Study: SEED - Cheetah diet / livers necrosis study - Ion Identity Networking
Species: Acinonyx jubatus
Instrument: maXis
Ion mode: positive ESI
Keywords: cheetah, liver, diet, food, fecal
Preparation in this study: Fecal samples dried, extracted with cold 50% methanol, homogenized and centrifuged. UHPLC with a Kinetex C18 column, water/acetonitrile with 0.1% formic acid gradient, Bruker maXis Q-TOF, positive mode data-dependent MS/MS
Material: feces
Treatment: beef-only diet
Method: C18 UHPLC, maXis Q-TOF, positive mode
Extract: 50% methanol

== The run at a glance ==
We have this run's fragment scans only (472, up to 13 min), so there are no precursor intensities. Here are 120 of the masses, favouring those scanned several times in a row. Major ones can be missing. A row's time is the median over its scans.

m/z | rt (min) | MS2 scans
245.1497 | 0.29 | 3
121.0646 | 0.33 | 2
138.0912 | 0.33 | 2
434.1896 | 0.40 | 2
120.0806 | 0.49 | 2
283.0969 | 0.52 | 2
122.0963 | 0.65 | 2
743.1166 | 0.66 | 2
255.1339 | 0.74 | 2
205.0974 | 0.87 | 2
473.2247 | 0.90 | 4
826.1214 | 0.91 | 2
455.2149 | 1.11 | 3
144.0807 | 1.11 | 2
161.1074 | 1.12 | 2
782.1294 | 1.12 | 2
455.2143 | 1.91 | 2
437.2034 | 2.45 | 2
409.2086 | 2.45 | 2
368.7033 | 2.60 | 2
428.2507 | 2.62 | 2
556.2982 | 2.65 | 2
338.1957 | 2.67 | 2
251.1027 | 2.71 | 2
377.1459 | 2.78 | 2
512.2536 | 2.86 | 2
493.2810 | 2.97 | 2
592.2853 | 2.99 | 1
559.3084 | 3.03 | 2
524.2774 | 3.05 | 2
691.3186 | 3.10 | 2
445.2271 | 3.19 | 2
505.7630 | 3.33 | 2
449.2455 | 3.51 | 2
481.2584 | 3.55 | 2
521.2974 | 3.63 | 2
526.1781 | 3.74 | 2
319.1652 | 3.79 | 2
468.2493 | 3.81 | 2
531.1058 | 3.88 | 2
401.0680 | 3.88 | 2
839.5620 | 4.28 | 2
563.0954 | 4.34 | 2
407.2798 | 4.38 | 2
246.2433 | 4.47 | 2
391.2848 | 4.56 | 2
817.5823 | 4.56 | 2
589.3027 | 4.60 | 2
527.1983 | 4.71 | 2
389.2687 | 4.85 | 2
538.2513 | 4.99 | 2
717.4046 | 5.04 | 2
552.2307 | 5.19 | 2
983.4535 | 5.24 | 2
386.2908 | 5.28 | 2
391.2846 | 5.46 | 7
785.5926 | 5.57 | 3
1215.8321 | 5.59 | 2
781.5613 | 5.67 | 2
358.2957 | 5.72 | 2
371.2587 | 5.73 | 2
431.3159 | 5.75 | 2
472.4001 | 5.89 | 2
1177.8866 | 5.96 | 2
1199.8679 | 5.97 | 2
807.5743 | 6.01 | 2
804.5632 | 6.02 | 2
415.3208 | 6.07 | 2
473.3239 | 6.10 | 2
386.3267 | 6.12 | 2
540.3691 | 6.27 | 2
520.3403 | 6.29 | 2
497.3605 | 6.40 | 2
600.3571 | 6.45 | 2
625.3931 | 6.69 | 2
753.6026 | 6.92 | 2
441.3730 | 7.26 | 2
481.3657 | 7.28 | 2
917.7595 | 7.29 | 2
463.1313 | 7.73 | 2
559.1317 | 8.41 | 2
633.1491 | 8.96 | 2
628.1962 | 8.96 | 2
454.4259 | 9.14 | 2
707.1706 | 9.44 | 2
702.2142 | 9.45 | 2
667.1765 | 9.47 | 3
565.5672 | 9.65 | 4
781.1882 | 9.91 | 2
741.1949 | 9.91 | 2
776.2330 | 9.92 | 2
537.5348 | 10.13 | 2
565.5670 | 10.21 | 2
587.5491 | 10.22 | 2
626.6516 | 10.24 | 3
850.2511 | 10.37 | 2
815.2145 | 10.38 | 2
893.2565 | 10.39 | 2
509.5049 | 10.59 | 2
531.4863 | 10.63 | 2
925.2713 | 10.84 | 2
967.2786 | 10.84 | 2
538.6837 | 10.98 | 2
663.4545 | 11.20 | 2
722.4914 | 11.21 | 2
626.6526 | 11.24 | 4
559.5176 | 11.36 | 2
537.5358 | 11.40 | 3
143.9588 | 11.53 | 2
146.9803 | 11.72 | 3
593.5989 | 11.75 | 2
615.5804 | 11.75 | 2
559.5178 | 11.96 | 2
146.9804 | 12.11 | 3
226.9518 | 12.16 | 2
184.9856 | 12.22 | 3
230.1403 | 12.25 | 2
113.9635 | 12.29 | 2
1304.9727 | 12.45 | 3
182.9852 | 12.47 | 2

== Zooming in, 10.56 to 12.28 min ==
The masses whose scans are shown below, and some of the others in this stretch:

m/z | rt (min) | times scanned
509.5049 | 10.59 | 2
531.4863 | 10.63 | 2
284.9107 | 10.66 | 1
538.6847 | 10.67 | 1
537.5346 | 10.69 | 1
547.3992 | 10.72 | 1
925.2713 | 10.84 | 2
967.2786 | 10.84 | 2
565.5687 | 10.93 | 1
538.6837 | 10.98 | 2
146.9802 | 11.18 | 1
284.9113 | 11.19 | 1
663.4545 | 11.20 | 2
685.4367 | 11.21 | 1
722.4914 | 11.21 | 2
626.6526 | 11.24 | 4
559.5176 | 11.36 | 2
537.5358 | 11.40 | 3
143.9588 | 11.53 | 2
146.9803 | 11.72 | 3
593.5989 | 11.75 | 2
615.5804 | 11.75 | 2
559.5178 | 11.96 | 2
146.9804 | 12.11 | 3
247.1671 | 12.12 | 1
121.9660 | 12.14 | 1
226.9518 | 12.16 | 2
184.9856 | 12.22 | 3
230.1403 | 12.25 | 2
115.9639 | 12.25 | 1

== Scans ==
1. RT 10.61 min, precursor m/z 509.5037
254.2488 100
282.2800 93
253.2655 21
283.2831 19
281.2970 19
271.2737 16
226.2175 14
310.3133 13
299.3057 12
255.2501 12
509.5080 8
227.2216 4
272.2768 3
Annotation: Likely N-[2-(tetradecanoylamino)ethyl]hexadecanamide, CCCCCCCCCCCCCCCC(=O)NCCNC(=O)CCCCCCCCCCCCC or a close isomer (C32H64N2O2, [M+H]+). This scan alone may not settle the call.
Peak formulas, by exact mass: 509.5080: C32H65N2O2+ (precursor); 299.3057: C18H39N2O+; 282.2800: C18H36NO+; 271.2737: C16H35N2O+; 254.2488: C16H32NO+; 226.2175: C14H28NO+

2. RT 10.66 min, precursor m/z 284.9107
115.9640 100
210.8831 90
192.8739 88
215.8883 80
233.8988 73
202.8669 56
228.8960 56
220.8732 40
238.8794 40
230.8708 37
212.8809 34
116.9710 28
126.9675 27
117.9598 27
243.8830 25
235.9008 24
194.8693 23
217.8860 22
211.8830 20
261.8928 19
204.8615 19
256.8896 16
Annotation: Reads as inorganic or metal-containing ion.

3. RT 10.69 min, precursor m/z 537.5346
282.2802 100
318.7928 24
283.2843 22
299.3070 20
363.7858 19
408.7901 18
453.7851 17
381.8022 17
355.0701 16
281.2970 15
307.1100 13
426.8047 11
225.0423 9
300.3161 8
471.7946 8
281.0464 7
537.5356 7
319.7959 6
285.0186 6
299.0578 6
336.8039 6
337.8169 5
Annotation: Likely N-[2-(hexadecanoylamino)ethyl]hexadecanamide, CCCCCCCCCCCCCCCC(=O)NCCNC(=O)CCCCCCCCCCCCCCC or a close isomer (C34H68N2O2, [M+H]+).

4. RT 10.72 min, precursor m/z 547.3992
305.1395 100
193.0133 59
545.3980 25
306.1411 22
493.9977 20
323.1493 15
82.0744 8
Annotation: C33H55O6+; most likely C33H54O6 as [M+H]+. No structure assigned. Class: Benzene and substituted derivatives.
Candidates for C33H54O6 [M+H]+, with the chance of each: 27% Tris(2-ethylhexyl)trimellitate, CCCCC(CC)COC(=O)c1ccc(C(=O)OCC(CC)CCCC)c(C(=O)OCC(CC)CCCC)c1; 19% trioctyl benzene-1,2,4-tricarboxylate, CCCCCCCCOC(=O)c1ccc(C(=O)OCCCCCCCC)c(C(=O)OCCCCCCCC)c1; 5% tris(6-methylheptyl) benzene-1,2,4-tricarboxylate, CC(C)CCCCCOC(=O)c1ccc(C(=O)OCCCCCC(C)C)c(C(=O)OCCCCCC(C)C)c1; 4% trioctan-2-yl benzene-1,2,4-tricarboxylate, CCCCCCC(C)OC(=O)c1ccc(C(=O)OC(C)CCCCCC)c(C(=O)OC(C)CCCCCC)c1; 45% other
Peak formulas, by exact mass: 323.1493: C17H23O6+; 305.1395: C17H21O5+; 193.0133: C9H5O5+

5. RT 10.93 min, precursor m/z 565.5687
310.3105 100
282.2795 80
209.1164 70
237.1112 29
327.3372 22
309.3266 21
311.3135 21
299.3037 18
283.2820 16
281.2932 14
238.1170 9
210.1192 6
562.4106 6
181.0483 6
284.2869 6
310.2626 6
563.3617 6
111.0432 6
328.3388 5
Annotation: Likely N-[2-(hexadecanoylamino)ethyl]octadecanamide, CCCCCCCCCCCCCCCCCC(=O)NCCNC(=O)CCCCCCCCCCCCCCC or a close isomer (C36H72N2O2, [M+H]+). Class: Fatty Acyls.
Peak formulas, by exact mass: 327.3372: C20H43N2O+; 310.3105: C20H40NO+; 309.3266: C20H41N2+; 282.2795: C18H36NO+; 111.0432: C6H7O2+

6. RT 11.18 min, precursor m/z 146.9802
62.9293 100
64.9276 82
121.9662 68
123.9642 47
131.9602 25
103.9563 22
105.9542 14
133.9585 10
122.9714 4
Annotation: Reads as inorganic or metal-containing ion.

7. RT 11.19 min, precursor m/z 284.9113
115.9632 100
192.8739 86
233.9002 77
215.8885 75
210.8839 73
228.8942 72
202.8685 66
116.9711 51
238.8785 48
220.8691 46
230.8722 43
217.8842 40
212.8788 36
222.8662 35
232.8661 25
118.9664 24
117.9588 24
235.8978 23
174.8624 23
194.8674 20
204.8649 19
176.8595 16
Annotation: Reads as inorganic or metal-containing ion.

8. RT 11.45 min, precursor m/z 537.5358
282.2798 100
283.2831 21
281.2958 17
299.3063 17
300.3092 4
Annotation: Tentatively N-[2-(hexadecanoylamino)ethyl]hexadecanamide, CCCCCCCCCCCCCCCC(=O)NCCNC(=O)CCCCCCCCCCCCCCC or a related isomer (C34H68N2O2, [M+H]+). Class: Fatty Acyls.
Peak formulas, by exact mass: 299.3063: C18H39N2O+; 282.2798: C18H36NO+; 281.2958: C18H37N2+

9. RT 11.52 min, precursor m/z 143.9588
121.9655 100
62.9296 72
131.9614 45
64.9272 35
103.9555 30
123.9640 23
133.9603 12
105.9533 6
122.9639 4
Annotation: Reads as inorganic or metal-containing ion.

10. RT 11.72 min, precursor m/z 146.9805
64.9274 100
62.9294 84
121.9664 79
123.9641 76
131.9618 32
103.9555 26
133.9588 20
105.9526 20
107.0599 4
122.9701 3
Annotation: Reads as inorganic or metal-containing ion.

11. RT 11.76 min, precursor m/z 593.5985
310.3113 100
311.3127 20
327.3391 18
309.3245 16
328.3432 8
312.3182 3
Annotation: Ion formula probably C38H77N2O2+. This spectrum alone may not be enough to confirm it.
Candidates for C38H76N2O2 [M+H]+, with the chance of each: 52% CCCCCCCCCCCCCCCCCC(=O)NCCNC(=O)CCCCCCCCCCCCCCCCC; 3% N-(2-aminoethyl)-N-octadecanoyloctadecanamide, CCCCCCCCCCCCCCCCCC(=O)N(CCN)C(=O)CCCCCCCCCCCCCCCCC; 45% other
Peak formulas, by exact mass: 310.3113: C20H40NO+

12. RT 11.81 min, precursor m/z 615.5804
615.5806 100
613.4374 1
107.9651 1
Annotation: Reads as inorganic or metal-containing ion. This scan alone may not settle the call.

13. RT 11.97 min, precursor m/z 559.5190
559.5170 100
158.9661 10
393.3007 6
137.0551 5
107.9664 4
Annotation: Reads as inorganic or metal-containing ion. This scan alone may not settle the call.

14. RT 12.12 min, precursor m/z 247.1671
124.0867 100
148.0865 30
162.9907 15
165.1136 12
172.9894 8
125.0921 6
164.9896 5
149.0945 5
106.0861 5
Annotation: Ion formula probably C12H19N6+.
Peak formulas, by exact mass: 165.1136: C8H13N4+ loss of C4H6N2; 148.0865: C8H10N3+ loss of C4H9N3; 124.0867: C6H10N3+ loss of C6H9N3

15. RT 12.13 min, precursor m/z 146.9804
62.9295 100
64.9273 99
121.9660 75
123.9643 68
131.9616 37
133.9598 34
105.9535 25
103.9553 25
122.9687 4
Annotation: Reads as inorganic or metal-containing ion.

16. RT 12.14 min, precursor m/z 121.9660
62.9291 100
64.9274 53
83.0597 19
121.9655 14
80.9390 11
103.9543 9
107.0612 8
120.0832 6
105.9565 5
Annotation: Reads as inorganic or metal-containing ion.

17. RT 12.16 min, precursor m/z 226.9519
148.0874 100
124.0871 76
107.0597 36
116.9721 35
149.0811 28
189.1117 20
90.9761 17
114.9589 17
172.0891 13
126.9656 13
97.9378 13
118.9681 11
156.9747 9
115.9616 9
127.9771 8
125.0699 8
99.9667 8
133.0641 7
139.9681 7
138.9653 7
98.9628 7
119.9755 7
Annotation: Reads as salt cluster ion. This scan alone may not settle the call.

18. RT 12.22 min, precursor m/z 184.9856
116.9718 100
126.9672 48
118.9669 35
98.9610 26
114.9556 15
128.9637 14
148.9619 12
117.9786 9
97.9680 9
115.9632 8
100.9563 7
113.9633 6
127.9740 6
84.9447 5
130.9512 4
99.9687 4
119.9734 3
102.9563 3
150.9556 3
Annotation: Reads as inorganic or metal-containing ion.

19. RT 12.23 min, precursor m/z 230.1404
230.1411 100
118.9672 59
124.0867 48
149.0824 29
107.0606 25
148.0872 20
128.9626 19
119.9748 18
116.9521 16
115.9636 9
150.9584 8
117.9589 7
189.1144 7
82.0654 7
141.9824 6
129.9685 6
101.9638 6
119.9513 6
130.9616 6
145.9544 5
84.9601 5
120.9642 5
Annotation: Ion formula probably C12H16N5+.

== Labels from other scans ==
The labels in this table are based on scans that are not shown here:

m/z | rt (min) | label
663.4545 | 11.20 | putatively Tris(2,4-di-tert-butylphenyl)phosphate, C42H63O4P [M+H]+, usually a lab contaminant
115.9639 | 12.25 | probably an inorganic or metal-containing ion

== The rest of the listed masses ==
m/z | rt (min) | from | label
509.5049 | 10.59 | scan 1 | likely N-[2-(tetradecanoylamino)ethyl]hexadecanamide or an isomer, C32H64N2O2 [M+H]+, usually a lab contaminant
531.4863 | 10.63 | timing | probably [M+Na]+ of the molecule that gives 509.5049 (C32H64N2O2), usually a lab contaminant
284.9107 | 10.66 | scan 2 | probably an inorganic or metal-containing ion
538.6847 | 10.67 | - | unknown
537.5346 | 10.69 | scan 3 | likely N-[2-(hexadecanoylamino)ethyl]hexadecanamide or an isomer, C34H68N2O2 [M+H]+, usually a lab contaminant
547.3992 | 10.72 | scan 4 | probably C33H54O6 [M+H]+
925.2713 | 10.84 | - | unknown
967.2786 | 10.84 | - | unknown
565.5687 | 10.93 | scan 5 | likely N-[2-(hexadecanoylamino)ethyl]octadecanamide or an isomer, C36H72N2O2 [M+H]+, usually a lab contaminant
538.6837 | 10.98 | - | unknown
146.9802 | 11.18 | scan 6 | probably an inorganic or metal-containing ion
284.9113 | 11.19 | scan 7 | probably an inorganic or metal-containing ion
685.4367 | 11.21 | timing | probably [M+Na]+ of the molecule that gives 663.4545 (putatively Tris(2,4-di-tert-butylphenyl)phosphate), usually a lab contaminant
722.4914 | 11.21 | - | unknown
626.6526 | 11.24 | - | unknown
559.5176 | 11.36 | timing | probably [M+Na]+ of the molecule that gives 537.5358 (tentatively N-[2-(hexadecanoylamino)ethyl]hexadecanamide or an isomer), usually a lab contaminant
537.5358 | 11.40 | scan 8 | tentatively N-[2-(hexadecanoylamino)ethyl]hexadecanamide or an isomer, C34H68N2O2 [M+H]+, usually a lab contaminant
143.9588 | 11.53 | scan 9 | probably an inorganic or metal-containing ion
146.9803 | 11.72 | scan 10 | probably an inorganic or metal-containing ion
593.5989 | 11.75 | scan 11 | tentatively C38H77N2O2+
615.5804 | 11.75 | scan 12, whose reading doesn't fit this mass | unknown
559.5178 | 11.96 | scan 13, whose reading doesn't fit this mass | unknown
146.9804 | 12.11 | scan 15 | probably an inorganic or metal-containing ion
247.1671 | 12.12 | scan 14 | tentatively C12H19N6+
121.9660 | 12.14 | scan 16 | probably an inorganic or metal-containing ion
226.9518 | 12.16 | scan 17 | probably a salt cluster ion
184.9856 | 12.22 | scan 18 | probably an inorganic or metal-containing ion
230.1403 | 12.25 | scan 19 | tentatively C12H16N5+

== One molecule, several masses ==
- At 10.59 min, 2 masses probably come from one molecule, likely N-[2-(tetradecanoylamino)ethyl]hexadecanamide or an isomer (C32H64N2O2), usually a lab contaminant: 509.5049 [M+H]+ and 531.4863 [M+Na]+.
- At 11.20 min, 2 masses probably come from one molecule, putatively Tris(2,4-di-tert-butylphenyl)phosphate (C42H63O4P), usually a lab contaminant: 663.4545 [M+H]+ and 685.4367 [M+Na]+.
- At 11.40 min, 2 masses probably come from one molecule, tentatively N-[2-(hexadecanoylamino)ethyl]hexadecanamide or an isomer (C34H68N2O2), usually a lab contaminant: 537.5358 [M+H]+ and 559.5176 [M+Na]+.